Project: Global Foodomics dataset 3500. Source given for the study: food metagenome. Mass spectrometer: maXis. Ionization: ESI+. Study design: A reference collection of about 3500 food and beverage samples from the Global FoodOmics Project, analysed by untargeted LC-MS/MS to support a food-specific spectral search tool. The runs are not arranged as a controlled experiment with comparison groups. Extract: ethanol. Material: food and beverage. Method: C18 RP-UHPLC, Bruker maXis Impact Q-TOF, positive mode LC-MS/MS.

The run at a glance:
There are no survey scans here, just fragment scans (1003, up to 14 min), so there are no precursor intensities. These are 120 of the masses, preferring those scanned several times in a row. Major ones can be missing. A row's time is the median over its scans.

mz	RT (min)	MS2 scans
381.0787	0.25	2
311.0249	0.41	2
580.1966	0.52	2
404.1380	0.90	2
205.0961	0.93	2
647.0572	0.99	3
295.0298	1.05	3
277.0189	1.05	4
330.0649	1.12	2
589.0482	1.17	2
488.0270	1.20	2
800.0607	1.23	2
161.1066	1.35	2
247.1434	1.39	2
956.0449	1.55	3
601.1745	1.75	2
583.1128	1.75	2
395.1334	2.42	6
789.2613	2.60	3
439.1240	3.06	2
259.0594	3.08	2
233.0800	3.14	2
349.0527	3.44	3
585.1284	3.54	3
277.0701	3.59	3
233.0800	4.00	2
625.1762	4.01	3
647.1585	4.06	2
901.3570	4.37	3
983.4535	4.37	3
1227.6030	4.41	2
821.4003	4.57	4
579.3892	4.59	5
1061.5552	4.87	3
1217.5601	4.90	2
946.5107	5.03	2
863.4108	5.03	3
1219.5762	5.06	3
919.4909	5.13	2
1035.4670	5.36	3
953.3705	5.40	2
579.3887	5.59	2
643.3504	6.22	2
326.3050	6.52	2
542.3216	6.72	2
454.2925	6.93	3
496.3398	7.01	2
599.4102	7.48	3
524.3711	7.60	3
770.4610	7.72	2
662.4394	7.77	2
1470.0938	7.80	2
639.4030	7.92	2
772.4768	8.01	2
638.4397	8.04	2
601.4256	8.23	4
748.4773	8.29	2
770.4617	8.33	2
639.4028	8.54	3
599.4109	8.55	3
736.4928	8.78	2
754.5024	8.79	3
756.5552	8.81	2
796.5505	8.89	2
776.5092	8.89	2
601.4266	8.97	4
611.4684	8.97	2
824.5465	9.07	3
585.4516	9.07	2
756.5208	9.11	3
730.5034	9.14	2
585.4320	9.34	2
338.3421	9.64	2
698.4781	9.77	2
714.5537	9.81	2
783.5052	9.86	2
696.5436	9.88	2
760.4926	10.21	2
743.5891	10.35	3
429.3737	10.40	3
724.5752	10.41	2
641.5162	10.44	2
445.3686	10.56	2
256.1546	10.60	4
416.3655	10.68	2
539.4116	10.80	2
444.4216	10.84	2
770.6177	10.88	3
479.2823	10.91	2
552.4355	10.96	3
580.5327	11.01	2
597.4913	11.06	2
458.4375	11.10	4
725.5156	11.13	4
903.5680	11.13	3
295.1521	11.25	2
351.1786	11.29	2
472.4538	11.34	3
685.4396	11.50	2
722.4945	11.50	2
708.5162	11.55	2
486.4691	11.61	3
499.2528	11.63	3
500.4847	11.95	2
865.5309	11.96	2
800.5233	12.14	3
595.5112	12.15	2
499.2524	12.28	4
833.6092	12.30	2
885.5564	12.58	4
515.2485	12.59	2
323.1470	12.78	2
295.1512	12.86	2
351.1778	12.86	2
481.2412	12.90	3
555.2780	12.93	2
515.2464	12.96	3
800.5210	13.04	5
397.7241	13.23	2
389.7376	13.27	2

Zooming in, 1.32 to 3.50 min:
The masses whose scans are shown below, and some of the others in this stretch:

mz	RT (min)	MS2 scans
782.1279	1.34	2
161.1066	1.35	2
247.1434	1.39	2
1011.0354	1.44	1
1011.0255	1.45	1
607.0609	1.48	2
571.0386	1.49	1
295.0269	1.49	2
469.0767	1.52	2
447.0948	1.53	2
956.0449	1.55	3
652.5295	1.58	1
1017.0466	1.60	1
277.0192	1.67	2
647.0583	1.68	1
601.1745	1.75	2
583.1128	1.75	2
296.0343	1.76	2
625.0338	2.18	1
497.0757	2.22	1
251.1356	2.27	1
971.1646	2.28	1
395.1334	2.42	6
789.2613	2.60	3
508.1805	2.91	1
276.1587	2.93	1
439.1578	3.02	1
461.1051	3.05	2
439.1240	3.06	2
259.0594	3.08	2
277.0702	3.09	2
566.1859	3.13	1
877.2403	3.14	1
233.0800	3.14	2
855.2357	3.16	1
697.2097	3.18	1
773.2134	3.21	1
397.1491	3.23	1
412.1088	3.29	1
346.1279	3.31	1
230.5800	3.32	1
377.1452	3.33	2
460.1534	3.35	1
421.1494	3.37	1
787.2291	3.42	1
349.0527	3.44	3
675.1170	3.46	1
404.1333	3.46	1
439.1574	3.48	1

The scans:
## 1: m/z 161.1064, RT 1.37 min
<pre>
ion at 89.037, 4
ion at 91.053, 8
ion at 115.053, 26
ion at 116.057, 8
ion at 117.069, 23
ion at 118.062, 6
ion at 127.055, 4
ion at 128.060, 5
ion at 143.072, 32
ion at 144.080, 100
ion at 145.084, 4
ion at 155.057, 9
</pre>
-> [M+H]+ of C10H12N2, probably Tryptamine, NCCc1c[nH]c2ccccc12. A better scan would help confirm this.
Candidates for C10H12N2 [M+H]+, with the chance of each: Tryptamine, NCCc1c[nH]c2ccccc12: 0.77 | other: 0.23
Peaks: 91.053 C7H7+ (C3H6N2 lost) | 115.053 C9H7+ (CH6N2 lost) | 117.069 C9H9+ (CH4N2 lost) | 144.080 C10H10N+ (NH3 lost)

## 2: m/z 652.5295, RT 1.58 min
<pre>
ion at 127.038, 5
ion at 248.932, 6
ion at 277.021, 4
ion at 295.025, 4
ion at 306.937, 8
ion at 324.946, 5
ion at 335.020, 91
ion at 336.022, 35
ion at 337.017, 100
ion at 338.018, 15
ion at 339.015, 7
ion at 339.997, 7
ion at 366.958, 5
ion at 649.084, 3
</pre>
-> Formula candidates: C35H75NO7P+, score 0.13. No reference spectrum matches.

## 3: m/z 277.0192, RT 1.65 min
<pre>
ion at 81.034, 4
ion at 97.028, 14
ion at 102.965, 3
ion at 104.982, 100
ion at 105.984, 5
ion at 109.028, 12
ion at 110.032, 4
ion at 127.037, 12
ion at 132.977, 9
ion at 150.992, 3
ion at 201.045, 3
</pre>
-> Formula candidates: C6H11N2NaO7P+, score 0.14. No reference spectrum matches.

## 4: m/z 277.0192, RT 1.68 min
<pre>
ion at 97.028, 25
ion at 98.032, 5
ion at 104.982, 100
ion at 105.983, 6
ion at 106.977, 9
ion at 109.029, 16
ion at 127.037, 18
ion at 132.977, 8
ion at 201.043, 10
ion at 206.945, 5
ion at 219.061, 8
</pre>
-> Formula candidates: C6H11N2NaO7P+, score 0.18. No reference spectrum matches.

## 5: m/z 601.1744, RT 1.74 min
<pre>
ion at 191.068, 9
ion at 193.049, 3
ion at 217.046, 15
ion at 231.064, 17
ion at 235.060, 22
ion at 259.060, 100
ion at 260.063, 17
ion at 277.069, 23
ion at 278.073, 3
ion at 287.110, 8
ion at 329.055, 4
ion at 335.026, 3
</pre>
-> Ion formula probably C26H33O16+.
Peaks: 191.068 C11H11O3+ | 231.064 C13H11O4+ | 235.060 C12H11O5+ | 259.060 C14H11O5+ | 277.069 C14H13O6+ | 287.110 C13H19O7+

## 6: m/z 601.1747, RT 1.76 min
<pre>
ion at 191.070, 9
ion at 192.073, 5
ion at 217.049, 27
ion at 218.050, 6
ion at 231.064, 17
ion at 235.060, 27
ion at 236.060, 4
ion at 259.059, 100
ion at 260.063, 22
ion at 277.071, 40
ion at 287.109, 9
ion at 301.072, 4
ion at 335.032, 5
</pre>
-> Ion formula probably C26H33O16+.
Peaks: 191.070 C11H11O3+ | 217.049 C12H9O4+ | 231.064 C13H11O4+ | 235.060 C12H11O5+ | 259.059 C14H11O5+ | 277.071 C14H13O6+ | 287.109 C13H19O7+

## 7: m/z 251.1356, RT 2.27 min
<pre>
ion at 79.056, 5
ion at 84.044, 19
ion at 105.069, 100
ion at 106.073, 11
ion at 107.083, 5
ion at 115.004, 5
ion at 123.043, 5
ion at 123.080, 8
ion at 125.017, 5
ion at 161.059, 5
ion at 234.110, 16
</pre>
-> Neutral losses: NH3 to 234.110. Fragments with one fitting formula: 84.044 C4H6NO+. Possible markers: 84.044 (glutamate or glutamine fragment). Formula candidates: C11H20N2NaO3+, score 0.11. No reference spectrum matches.

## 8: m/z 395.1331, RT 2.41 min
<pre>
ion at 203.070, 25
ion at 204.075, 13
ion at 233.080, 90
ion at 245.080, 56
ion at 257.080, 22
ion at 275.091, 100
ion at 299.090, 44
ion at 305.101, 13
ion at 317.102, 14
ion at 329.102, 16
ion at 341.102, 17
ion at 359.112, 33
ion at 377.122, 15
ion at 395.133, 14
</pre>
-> C19H22O9, seen as [M+H]+. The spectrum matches aloesin, CC(=O)Cc1cc(=O)c2c(C)cc(O)c(C3OC(CO)C(O)C(O)C3O)c2o1 (MSI level 2).
Peaks: 203.070 C12H11O3+ | 233.080 C13H13O4+ (*c1c(O)cc(C)c2c(=O)cc(CC(C)=O)oc12) | 245.080 C14H13O4+ | 257.080 C15H13O4+ | 275.091 C15H15O5+ | 299.090 C17H15O5+ | 305.101 C16H17O6+ (C3H6O3 lost) | 317.102 C17H17O6+ (C2H6O3 lost) | 329.102 C18H17O6+ | 341.102 C19H17O6+ (3 H2O lost) | 359.112 C19H19O7+ (2 H2O lost) | 377.122 C19H21O8+ (H2O lost) | 395.133 precursor

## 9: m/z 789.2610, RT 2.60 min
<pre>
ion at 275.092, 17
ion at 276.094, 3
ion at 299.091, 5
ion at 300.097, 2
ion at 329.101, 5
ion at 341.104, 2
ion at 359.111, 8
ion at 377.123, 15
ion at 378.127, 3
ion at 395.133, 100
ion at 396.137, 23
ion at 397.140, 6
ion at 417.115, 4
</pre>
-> The ion is C38H45O18+. Class: Organooxygen compounds.
Peaks: 275.092 C15H15O5+ | 299.091 C17H15O5+ | 329.101 C18H17O6+ | 359.111 C19H19O7+ | 377.123 C19H21O8+ | 395.133 C19H23O9+ | 417.115 C21H21O9+

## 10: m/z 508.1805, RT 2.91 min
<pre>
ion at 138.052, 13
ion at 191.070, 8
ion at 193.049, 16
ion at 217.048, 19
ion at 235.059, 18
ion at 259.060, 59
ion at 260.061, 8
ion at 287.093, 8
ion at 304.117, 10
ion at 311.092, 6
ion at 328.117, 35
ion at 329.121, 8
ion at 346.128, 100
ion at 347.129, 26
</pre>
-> Neutral losses: C6H10O5 to 346.128, C6H12O6 to 328.117. Formula candidates: C24H30NO11+, score 0.38. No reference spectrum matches.

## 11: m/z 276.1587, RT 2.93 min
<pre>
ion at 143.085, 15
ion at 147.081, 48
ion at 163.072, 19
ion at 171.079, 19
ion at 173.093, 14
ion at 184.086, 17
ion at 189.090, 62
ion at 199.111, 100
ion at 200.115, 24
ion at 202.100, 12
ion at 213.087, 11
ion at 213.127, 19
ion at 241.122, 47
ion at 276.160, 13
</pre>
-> Ion formula probably C16H22NO3+.
Peaks: 143.085 C11H11+ | 147.081 C10H11O+ | 171.079 C12H11O+ | 189.090 C12H13O2+ (C4H9NO lost) | 199.111 C14H15O+ (C2H7NO2 lost) | 213.127 C15H17O+ (CH5NO2 lost) | 241.122 C16H17O2+ (H2O + NH3 lost) | 276.160 precursor

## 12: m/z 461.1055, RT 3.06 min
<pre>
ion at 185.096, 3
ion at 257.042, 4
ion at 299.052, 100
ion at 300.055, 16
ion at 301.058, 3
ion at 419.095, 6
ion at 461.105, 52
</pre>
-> The ion is C22H21O11+.
Peaks: 257.042 C14H9O5+ | 299.052 C16H11O6+ | 419.095 C20H19O10+ (C2H2O lost) | 461.105 precursor

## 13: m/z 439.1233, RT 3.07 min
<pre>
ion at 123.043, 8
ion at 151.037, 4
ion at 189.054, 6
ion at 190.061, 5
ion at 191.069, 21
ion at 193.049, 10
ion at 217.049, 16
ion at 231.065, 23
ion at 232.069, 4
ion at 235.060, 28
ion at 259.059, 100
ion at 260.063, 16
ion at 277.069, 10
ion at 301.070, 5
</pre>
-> Likely formula C20H22O11 ([M+H]+, ion C20H23O11+).
Peaks: 123.043 C7H7O2+ | 189.054 C11H9O3+ | 191.069 C11H11O3+ | 193.049 C10H9O4+ | 217.049 C12H9O4+ | 231.065 C13H11O4+ | 235.060 C12H11O5+ | 259.059 C14H11O5+ | 277.069 C14H13O6+ | 301.070 C16H13O6+

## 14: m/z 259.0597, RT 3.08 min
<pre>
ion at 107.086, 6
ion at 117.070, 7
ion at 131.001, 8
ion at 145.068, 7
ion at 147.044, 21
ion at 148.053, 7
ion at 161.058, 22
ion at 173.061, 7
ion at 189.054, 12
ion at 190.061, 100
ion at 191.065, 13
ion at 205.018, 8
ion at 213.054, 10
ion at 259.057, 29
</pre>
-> Ion formula probably C14H11O5+.
Peaks: 147.044 C9H7O2+ | 161.058 C10H9O2+ (C4H2O3 lost) | 189.054 C11H9O3+ (C3H2O2 lost) | 213.054 C13H9O3+ (CH2O2 lost) | 259.057 precursor

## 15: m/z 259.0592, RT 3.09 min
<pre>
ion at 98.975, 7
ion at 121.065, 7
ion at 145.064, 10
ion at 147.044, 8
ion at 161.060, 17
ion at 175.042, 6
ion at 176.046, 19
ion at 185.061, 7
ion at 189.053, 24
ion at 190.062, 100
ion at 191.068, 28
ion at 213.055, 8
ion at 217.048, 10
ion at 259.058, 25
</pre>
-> Ion formula probably C14H11O5+.
Peaks: 145.064 C10H9O+ | 147.044 C9H7O2+ | 161.060 C10H9O2+ (C4H2O3 lost) | 185.061 C12H9O2+ (C2H2O3 lost) | 189.053 C11H9O3+ (C3H2O2 lost) | 213.055 C13H9O3+ (CH2O2 lost) | 217.048 C12H9O4+ (C2H2O lost) | 259.058 precursor

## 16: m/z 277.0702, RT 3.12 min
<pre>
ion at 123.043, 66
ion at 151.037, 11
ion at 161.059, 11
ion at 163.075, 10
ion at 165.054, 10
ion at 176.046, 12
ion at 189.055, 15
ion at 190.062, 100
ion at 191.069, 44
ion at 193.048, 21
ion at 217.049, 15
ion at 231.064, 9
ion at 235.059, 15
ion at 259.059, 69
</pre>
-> The ion is C14H13O6+.
Peaks: 123.043 C7H7O2+ | 151.037 C8H7O3+ | 161.059 C10H9O2+ | 163.075 C10H11O2+ | 165.054 C9H9O3+ | 189.055 C11H9O3+ (C3H4O3 lost) | 191.069 C11H11O3+ (C3H2O3 lost) | 193.048 C10H9O4+ (C4H4O2 lost) | 217.049 C12H9O4+ (C2H4O2 lost) | 231.064 C13H11O4+ (CH2O2 lost) | 235.059 C12H11O5+ (C2H2O lost) | 259.059 C14H11O5+ (H2O lost)

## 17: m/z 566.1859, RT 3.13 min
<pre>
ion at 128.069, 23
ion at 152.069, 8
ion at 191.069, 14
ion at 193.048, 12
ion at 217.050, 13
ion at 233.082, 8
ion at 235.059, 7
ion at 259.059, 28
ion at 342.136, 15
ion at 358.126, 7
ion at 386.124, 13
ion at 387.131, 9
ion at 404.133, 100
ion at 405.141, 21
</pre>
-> Neutral losses: C6H10O5 to 404.133, C6H12O6 to 386.124. Formula candidates: C26H32NO13+, score 0.48. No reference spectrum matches.

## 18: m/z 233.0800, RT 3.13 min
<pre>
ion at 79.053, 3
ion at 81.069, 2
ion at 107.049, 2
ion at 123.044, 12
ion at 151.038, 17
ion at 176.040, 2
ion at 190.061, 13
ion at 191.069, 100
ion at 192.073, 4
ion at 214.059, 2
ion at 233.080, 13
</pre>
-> The ion is C13H13O4+.
Peaks: 123.044 C7H7O2+ | 151.038 C8H7O3+ (C5H6O lost) | 191.069 C11H11O3+ (C2H2O lost) | 233.080 precursor

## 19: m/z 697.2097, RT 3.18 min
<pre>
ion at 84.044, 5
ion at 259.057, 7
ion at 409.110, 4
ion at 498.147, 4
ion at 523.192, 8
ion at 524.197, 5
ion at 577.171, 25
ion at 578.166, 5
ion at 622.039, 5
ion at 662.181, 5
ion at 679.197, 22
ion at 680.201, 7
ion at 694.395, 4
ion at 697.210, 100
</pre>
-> Ion formula probably C33H38NaO15+.
Peaks: 679.197 C33H36NaO14+ (H2O lost) | 697.210 precursor

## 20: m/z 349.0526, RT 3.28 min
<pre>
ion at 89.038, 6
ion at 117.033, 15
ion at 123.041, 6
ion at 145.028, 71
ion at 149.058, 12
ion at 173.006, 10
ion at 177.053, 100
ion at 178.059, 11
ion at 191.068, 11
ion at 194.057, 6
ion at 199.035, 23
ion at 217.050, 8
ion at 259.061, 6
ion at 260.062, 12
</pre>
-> Tentatively Fertaric acid, COc1cc(C=CC(=O)OC(C(=O)O)C(O)C(=O)O)ccc1O or a related isomer (C14H14O9, [M+Na]+).
Candidates for C14H14O9 [M+Na]+, with the chance of each: Fertaric acid, COc1cc(C=CC(=O)OC(C(=O)O)C(O)C(=O)O)ccc1O: 0.23 | COc1ccc(C=CC(=O)OC(C(=O)O)C(O)C(=O)O)cc1O (in silico): 0.07 | other: 0.70
Peaks: 89.038 C7H5+ | 117.033 C8H5O+ | 123.041 C5H8NaO2+ | 145.028 C9H5O2+ | 149.058 C9H9O2+ | 173.006 C4H6NaO6+ | 199.035 C10H8NaO3+ | 217.050 C12H9O4+

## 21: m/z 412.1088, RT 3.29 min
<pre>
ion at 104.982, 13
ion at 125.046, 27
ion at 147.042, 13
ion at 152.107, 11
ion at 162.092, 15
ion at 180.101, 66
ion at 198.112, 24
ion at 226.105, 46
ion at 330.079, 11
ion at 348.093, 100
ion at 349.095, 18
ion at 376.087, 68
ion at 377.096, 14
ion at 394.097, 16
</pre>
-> Neutral losses: H2O to 394.097, 2 H2O to 376.087, CH2O2 + H2O to 348.093. Formula: undetermined. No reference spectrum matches.

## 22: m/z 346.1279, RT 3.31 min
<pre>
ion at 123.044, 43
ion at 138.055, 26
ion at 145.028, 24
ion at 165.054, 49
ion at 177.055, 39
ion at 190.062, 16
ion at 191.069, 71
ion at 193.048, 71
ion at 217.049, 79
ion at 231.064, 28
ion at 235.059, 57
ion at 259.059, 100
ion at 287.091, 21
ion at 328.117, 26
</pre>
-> Ion formula probably C18H20NO6+.
Peaks: 123.044 C7H7O2+ | 138.055 C7H8NO2+ | 145.028 C9H5O2+ | 165.054 C9H9O3+ | 177.055 C10H9O3+ | 191.069 C11H11O3+ | 193.048 C10H9O4+ | 217.049 C12H9O4+ | 231.064 C13H11O4+ | 235.059 C12H11O5+ | 259.059 C14H11O5+ (C4H9NO lost) | 287.091 C16H15O5+ (C2H5NO lost) | 328.117 C18H18NO5+ (H2O lost)

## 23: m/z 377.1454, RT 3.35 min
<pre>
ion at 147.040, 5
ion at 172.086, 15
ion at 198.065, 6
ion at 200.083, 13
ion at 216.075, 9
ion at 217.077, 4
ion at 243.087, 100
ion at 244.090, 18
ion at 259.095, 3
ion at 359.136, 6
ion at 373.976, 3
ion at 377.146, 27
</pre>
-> Formula C17H20N4O6, ion [M+H]+. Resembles Riboflavin (c1c(C)c(C)cc2c1nc1c(=O)[nH]c(=O)nc-1n2CC(O)C(O)C(O)CO) but not peak for peak; possibly an isomer.
Peaks: 172.086 C10H10N3+ | 198.065 C11H8N3O+ | 359.136 C17H19N4O5+ (H2O lost) | 377.146 precursor

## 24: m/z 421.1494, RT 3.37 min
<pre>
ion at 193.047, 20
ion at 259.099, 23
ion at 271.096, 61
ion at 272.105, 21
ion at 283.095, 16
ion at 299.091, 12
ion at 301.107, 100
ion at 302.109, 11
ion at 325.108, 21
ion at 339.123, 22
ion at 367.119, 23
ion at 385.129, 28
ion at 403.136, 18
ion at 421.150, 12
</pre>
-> Neutral losses: H2O to 403.136, 2 H2O to 385.129, 3 H2O to 367.119, C6H10O5 to 259.099. Formula candidates: C22H21N4O5+, score 0.40. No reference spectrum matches.

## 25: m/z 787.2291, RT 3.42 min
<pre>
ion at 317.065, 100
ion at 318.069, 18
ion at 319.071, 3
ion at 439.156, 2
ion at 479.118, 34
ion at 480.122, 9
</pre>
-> The ion is C34H43O21+.
Candidates, with the chance of each: COc1cc(-c2oc3cc(OC4OC(COC5OC(C)C(O)C(O)C5O)C(O)C(O)C4O)cc(O)c3c(=O)c2OC2OC(CO)C(O)C(O)C2O)ccc1O as [M+H]+: 0.12 | COc1cc(-c2oc3cc(OC4OC(CO)C(O)C(O)C4O)cc(O)c3c(=O)c2OC2OC(COC3OC(C)C(O)C(O)C3O)C(O)C(O)C2O)ccc1O as [M+H]+: 0.08 | COc1ccc(-c2oc3cc(OC4OC(CO)C(O)C(O)C4O)cc(O)c3c(=O)c2OC2OC(COC3OC(C)C(O)C(O)C3O)C(O)C(O)C2O)cc1O as [M+H]+: 0.07 | COc1cc(-c2[o+]c3cc(O)cc(OC4OC(CO)C(O)C(O)C4O)c3cc2OC2OC(COC3OC(C)C(O)C(O)C3O)C(O)C(O)C2O)cc(O)c1O as [M]+: 0.07 | other: 0.66
Peaks: 317.065 C16H13O7+

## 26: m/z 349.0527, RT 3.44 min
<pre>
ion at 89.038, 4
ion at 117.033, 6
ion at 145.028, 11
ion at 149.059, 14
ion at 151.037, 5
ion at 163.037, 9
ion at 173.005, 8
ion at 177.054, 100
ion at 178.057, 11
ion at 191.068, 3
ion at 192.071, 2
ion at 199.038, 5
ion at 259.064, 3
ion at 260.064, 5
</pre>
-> The ion is C14H14NaO9+. Class: Cinnamic acids and derivatives.
Peaks: 117.033 C8H5O+ | 145.028 C9H5O2+ | 149.059 C9H9O2+ | 173.005 C4H6NaO6+ | 177.054 C10H9O3+ | 199.038 C12H7O3+

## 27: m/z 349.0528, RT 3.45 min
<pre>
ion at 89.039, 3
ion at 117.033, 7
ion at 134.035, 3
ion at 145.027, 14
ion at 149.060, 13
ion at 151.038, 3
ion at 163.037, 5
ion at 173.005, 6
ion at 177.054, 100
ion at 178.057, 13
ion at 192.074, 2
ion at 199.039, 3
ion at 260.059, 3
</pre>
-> The ion is C14H14NaO9+. Class: Cinnamic acids and derivatives.
Peaks: 117.033 C8H5O+ | 145.027 C9H5O2+ | 149.060 C9H9O2+ | 173.005 C4H6NaO6+ | 177.054 C10H9O3+

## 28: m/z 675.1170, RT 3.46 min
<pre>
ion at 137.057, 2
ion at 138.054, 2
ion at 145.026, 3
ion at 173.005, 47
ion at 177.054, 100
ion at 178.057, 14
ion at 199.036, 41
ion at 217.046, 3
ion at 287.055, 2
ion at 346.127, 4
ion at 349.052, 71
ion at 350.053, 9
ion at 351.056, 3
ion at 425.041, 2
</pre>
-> Appears at about the same time as scan 20, and the two masses fit one molecule, C14H14O9, as [M+Na]+ there and [2M+Na]+ here. That would make the ion C28H28NaO18+.
Peaks: 173.005 C4H6NaO6+ | 177.054 C10H9O3+ | 199.036 C10H8NaO3+

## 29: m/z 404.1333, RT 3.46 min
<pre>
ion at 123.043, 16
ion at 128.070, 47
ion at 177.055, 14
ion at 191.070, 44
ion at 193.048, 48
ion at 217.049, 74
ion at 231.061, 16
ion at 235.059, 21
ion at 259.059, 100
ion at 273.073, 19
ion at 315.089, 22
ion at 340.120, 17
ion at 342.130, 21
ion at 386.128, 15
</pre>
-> Ion formula probably C20H22NO8+.
Peaks: 123.043 C7H7O2+ | 128.070 C6H10NO2+ | 177.055 C10H9O3+ | 191.070 C11H11O3+ | 193.048 C10H9O4+ | 217.049 C12H9O4+ | 235.059 C12H11O5+ | 259.059 C14H11O5+ | 273.073 C15H13O5+ | 340.120 C19H18NO5+ (CH2O2 + H2O lost) | 342.130 C19H20NO5+ (CH2O3 lost)

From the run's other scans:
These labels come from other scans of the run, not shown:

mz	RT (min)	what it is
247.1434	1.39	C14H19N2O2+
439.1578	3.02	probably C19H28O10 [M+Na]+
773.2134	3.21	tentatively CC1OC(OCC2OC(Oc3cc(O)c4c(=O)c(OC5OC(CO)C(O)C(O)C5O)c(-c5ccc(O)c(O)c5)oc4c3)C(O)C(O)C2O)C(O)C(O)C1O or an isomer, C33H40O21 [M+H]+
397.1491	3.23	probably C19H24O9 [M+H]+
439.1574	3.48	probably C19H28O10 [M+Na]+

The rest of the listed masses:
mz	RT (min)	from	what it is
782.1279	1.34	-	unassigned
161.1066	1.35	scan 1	likely Tryptamine, C10H12N2 [M+H]+
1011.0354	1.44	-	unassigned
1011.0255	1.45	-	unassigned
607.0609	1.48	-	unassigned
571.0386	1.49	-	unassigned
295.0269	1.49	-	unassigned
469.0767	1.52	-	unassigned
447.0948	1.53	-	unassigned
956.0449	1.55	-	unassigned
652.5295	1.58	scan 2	unassigned
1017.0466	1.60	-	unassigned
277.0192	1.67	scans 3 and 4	unassigned
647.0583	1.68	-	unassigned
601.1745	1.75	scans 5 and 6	tentatively C26H33O16+
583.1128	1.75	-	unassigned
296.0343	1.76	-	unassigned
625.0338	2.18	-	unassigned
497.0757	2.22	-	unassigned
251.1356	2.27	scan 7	unassigned
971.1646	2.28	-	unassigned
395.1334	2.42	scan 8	putatively aloesin, C19H22O9 [M+H]+
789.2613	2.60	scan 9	C38H45O18+
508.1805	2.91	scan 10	unassigned
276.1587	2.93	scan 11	tentatively C16H22NO3+
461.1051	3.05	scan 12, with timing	C22H21O11+, though it may just be [M+Na]+ of the molecule that gives 439.1240 (C20H22O11)
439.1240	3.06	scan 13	probably C20H22O11 [M+H]+
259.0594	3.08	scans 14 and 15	tentatively C14H11O5+
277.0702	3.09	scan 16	C14H13O6+
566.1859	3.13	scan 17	unassigned
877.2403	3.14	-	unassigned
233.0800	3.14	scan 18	C13H13O4+
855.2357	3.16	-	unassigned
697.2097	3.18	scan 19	tentatively C33H38NaO15+
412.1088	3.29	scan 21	unassigned
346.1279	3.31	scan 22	tentatively C18H20NO6+
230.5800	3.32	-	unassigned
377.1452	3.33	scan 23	tentatively Riboflavin or an isomer, C17H20N4O6 [M+H]+
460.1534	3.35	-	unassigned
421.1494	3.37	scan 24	unassigned
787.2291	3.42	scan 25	C34H43O21+
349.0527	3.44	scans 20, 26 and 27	tentatively Fertaric acid or an isomer, C14H14O9 [M+Na]+
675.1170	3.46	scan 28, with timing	probably [2M+Na]+ of the molecule that gives 349.0527 (tentatively Fertaric acid or an isomer)
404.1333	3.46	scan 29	tentatively C20H22NO8+

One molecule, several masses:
- At 3.44 min, 2 masses probably come from one molecule, tentatively Fertaric acid or an isomer (C14H14O9): 349.0527 [M+Na]+ and 675.1170 [2M+Na]+.